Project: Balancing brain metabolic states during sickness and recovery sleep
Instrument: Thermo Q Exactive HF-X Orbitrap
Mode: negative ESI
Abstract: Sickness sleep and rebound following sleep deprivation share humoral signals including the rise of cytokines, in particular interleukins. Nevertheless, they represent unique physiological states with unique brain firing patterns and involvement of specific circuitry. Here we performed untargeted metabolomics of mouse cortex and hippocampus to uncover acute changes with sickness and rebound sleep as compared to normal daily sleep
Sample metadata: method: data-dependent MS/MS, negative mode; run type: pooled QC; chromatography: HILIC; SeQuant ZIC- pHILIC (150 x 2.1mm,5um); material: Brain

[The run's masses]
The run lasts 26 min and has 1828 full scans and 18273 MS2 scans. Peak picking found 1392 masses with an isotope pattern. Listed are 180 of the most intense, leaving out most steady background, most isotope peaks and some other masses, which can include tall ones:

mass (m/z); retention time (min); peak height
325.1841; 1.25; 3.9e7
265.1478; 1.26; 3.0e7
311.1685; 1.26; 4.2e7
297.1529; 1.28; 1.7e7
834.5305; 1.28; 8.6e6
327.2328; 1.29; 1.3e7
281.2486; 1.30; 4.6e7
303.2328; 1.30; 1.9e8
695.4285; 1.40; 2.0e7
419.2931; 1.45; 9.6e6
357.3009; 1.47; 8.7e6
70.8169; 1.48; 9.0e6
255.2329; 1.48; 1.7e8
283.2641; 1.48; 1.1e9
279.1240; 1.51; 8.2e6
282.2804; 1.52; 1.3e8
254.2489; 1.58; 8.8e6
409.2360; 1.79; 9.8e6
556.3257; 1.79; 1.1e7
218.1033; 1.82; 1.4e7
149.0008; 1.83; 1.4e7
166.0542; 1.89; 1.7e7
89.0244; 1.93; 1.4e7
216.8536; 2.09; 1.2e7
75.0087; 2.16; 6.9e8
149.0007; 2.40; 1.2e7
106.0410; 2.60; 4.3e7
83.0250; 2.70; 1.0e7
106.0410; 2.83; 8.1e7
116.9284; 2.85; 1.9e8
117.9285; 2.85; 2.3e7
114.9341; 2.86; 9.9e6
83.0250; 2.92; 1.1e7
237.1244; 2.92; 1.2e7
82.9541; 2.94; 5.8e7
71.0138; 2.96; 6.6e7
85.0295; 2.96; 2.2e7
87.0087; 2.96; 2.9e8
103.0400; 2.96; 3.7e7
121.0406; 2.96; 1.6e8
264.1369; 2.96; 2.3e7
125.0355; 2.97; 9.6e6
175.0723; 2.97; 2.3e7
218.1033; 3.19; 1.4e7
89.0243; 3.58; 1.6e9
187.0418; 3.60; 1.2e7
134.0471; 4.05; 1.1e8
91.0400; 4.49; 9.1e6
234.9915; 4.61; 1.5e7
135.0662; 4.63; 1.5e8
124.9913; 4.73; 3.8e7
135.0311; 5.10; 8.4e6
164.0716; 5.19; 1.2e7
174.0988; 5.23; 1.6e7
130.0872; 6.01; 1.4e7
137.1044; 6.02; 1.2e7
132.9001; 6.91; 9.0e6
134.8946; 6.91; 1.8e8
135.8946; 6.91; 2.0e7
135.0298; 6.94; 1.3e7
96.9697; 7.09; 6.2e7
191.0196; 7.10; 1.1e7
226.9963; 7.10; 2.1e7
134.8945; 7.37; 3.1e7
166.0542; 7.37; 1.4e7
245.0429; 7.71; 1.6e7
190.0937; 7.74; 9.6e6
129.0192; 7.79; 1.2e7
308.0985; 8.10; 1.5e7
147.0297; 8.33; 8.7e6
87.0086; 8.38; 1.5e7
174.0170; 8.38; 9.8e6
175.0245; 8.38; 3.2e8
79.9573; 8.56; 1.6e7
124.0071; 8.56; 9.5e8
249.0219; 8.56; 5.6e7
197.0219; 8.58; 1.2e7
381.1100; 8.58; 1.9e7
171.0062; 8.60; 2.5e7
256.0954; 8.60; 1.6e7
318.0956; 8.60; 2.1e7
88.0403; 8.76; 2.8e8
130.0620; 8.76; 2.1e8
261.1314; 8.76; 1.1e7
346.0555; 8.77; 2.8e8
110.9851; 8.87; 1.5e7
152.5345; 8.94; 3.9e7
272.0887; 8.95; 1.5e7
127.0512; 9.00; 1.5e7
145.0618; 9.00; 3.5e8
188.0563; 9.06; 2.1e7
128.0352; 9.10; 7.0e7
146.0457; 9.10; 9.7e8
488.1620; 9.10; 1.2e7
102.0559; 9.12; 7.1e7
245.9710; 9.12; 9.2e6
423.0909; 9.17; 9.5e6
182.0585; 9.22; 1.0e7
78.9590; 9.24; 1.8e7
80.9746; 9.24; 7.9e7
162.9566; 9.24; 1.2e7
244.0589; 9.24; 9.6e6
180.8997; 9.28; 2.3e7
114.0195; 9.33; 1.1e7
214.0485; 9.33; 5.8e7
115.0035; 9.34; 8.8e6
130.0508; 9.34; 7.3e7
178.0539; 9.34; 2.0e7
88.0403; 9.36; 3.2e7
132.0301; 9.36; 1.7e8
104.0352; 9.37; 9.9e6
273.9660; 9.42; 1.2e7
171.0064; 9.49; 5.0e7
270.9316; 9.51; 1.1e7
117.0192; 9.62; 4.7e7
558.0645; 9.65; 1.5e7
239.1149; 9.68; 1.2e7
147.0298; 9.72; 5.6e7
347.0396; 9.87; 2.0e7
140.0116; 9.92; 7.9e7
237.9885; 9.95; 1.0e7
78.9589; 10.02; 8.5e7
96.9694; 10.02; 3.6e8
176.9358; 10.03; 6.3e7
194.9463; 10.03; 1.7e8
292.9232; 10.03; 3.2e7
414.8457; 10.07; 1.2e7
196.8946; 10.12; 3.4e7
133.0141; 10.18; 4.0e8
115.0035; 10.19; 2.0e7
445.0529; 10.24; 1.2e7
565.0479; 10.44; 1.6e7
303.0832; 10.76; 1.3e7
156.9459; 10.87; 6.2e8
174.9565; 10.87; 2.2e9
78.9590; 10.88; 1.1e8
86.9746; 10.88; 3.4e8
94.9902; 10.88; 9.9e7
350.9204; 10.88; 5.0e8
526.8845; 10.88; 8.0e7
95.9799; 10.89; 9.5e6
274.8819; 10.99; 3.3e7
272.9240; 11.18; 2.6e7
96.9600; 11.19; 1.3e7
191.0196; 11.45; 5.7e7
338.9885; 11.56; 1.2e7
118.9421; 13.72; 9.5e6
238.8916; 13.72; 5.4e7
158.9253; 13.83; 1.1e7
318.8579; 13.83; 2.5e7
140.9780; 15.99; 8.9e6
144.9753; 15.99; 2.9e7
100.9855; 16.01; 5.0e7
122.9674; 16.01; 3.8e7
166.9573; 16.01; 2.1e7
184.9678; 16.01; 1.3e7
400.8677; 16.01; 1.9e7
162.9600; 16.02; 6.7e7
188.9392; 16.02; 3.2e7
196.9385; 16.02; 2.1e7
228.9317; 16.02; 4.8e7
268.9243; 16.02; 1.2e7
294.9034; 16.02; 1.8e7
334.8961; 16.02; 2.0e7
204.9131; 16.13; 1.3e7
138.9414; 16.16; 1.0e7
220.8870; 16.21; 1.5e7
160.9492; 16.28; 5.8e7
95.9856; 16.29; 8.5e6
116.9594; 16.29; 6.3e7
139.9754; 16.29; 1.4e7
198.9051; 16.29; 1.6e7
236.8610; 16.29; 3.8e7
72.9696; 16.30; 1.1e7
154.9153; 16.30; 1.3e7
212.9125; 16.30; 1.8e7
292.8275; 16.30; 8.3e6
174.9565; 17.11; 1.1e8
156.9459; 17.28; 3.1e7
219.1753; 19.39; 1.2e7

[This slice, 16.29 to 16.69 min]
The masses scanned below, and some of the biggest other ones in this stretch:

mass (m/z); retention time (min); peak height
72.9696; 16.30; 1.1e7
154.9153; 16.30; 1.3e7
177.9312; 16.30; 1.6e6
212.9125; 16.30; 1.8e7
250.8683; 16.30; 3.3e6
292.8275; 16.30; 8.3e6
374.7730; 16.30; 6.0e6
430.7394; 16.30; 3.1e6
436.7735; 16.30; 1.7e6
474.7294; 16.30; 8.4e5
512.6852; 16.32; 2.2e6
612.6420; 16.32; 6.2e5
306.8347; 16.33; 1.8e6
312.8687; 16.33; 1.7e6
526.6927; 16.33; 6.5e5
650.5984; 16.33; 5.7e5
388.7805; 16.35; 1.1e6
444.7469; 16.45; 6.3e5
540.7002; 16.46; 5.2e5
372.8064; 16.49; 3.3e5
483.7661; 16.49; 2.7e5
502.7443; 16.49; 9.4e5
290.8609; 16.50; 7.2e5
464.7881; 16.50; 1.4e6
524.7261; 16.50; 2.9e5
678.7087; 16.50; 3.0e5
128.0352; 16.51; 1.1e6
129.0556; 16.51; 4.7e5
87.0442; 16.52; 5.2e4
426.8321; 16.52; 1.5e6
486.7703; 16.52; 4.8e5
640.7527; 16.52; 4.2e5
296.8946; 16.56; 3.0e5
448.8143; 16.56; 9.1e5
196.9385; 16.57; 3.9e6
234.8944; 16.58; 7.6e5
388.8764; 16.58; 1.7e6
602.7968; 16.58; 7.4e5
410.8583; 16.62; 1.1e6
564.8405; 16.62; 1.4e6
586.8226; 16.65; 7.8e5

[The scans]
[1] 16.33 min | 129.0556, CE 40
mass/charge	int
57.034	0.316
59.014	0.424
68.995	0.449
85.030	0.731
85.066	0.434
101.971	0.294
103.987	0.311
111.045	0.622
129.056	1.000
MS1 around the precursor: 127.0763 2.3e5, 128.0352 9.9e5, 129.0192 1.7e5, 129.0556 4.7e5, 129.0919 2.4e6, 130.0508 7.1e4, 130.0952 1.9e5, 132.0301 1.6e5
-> Ion formula C6H9O3-; adduct and structure open. This scan alone may not settle the call. Confidence 0.98. The spectrum may be mixed.

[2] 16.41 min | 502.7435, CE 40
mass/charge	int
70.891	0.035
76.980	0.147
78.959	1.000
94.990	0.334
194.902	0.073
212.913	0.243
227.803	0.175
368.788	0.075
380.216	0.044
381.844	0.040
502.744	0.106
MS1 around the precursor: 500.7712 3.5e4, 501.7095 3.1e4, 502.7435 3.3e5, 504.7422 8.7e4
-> Reads as inorganic or metal-containing ion. Confidence 0.80.

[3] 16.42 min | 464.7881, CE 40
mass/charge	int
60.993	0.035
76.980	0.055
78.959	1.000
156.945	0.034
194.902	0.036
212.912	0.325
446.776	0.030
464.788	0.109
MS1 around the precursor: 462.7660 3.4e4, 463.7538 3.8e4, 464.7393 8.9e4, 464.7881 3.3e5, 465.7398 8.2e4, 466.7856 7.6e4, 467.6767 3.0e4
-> Reads as inorganic or metal-containing ion. Confidence 0.80.

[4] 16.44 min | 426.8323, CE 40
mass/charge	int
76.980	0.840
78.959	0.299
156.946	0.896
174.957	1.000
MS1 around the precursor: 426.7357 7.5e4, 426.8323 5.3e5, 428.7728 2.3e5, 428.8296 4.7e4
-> Reads as inorganic or metal-containing ion. Confidence 0.80.

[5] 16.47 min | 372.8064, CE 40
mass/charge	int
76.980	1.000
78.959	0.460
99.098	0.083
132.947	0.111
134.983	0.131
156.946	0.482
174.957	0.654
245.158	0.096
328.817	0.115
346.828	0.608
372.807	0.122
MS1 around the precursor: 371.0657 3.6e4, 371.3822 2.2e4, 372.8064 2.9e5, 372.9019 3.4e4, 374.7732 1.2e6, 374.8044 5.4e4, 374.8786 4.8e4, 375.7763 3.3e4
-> Reads as inorganic or metal-containing ion. Confidence 0.80.

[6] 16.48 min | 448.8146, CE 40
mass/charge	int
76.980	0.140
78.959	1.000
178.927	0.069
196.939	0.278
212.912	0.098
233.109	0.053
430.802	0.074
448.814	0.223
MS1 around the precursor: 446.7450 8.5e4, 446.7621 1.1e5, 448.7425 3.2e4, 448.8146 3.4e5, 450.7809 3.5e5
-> Reads as inorganic or metal-containing ion. Confidence 0.80.

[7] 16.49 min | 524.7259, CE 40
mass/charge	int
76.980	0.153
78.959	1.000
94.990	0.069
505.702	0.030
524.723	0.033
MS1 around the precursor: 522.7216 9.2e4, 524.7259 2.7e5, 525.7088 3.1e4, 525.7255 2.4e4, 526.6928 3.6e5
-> Reads as inorganic or metal-containing ion. Confidence 0.65.

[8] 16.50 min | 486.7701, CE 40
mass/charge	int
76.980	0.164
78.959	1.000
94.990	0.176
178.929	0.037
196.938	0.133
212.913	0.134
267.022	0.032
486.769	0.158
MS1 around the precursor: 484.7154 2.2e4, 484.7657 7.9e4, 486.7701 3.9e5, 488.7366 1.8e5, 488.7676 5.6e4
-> Reads as inorganic or metal-containing ion. Confidence 0.80.

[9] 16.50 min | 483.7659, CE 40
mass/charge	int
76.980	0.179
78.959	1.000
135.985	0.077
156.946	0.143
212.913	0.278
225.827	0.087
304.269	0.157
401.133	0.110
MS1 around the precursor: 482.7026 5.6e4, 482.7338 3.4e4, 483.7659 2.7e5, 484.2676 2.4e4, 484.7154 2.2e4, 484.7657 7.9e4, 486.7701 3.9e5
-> Reads as inorganic or metal-containing ion. Confidence 0.65.

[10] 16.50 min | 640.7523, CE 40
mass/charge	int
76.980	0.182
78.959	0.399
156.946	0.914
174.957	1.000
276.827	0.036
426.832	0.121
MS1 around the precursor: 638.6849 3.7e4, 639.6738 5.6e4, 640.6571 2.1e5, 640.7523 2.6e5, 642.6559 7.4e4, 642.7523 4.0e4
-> Reads as inorganic or metal-containing ion. Confidence 0.80.

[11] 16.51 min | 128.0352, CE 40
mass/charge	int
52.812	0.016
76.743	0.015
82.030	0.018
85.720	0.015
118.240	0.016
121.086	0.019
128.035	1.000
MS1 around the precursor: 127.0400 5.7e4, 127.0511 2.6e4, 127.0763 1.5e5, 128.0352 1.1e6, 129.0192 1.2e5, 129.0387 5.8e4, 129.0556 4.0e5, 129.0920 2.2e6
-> Ion formula C5H6NO3-; adduct and structure open. This scan alone may not settle the call.

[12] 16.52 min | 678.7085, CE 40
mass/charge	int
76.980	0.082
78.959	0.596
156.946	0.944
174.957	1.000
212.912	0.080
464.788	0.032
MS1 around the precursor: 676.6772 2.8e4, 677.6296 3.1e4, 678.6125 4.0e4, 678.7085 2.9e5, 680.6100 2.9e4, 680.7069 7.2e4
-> Reads as inorganic or metal-containing ion. Confidence 0.65.

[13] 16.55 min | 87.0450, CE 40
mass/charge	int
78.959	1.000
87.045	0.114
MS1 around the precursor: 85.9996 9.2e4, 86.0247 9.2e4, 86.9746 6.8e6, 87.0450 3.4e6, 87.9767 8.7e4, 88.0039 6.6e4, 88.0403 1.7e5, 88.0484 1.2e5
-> Tentative composition C4H7O2-. Some main peaks are unassigned, so the spectrum may be mixed. The spectrum may be mixed.

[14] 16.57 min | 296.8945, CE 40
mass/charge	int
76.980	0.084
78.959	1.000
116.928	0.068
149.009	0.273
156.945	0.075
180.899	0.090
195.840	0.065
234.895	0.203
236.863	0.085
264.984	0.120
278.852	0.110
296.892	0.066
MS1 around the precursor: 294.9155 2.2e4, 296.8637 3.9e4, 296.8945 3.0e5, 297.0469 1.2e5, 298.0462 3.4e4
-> Reads as inorganic or metal-containing ion. Confidence 0.80.

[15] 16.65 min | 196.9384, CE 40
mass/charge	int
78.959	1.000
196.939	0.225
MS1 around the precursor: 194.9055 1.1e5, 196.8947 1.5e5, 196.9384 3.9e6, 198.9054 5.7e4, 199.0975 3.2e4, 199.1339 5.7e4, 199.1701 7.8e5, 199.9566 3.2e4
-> [M+Na-2H]- of CH6O6P2, probably Medronic acid, O=P(O)(O)CP(=O)(O)O. Confidence 0.76. Likely class: Organic phosphonic acids and derivatives. Another ion of the same compound would help confirm this.

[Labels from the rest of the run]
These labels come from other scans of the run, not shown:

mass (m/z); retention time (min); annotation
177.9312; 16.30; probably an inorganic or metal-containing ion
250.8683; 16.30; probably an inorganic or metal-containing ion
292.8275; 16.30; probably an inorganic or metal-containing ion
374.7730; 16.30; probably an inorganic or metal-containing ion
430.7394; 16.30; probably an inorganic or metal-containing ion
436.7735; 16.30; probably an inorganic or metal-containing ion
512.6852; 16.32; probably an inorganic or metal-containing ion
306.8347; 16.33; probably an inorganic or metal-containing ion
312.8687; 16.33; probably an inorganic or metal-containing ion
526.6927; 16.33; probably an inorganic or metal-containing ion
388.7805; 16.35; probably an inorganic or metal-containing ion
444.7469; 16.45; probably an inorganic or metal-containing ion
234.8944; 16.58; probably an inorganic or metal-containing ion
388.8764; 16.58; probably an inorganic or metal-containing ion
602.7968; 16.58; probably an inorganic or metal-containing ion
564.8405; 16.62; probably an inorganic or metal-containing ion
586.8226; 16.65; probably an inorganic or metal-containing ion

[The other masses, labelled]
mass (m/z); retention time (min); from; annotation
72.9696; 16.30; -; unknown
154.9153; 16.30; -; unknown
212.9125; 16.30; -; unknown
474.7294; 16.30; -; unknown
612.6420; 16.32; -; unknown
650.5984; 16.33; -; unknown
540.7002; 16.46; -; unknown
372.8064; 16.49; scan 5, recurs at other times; probably an inorganic or metal-containing ion (perhaps background, or a peak's tail)
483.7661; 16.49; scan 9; probably an inorganic or metal-containing ion
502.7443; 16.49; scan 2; probably an inorganic or metal-containing ion
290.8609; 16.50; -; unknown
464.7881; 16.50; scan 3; probably an inorganic or metal-containing ion
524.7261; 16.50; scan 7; probably an inorganic or metal-containing ion
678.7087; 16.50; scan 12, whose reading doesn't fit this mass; unknown
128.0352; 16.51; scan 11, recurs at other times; probably C5H6NO3- (perhaps background, or a peak's tail)
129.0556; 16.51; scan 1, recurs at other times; probably C6H9O3- (the spectrum may be mixed) (perhaps background, or a peak's tail)
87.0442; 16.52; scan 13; tentatively C4H7O2- (the spectrum may be mixed)
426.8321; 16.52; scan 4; probably an inorganic or metal-containing ion
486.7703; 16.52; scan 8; probably an inorganic or metal-containing ion
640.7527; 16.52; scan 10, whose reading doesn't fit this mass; unknown
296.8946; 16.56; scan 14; probably an inorganic or metal-containing ion
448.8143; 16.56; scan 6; probably an inorganic or metal-containing ion
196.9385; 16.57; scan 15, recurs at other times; likely Medronic acid, CH6O6P2 [M+Na-2H]- (perhaps background, or a peak's tail)
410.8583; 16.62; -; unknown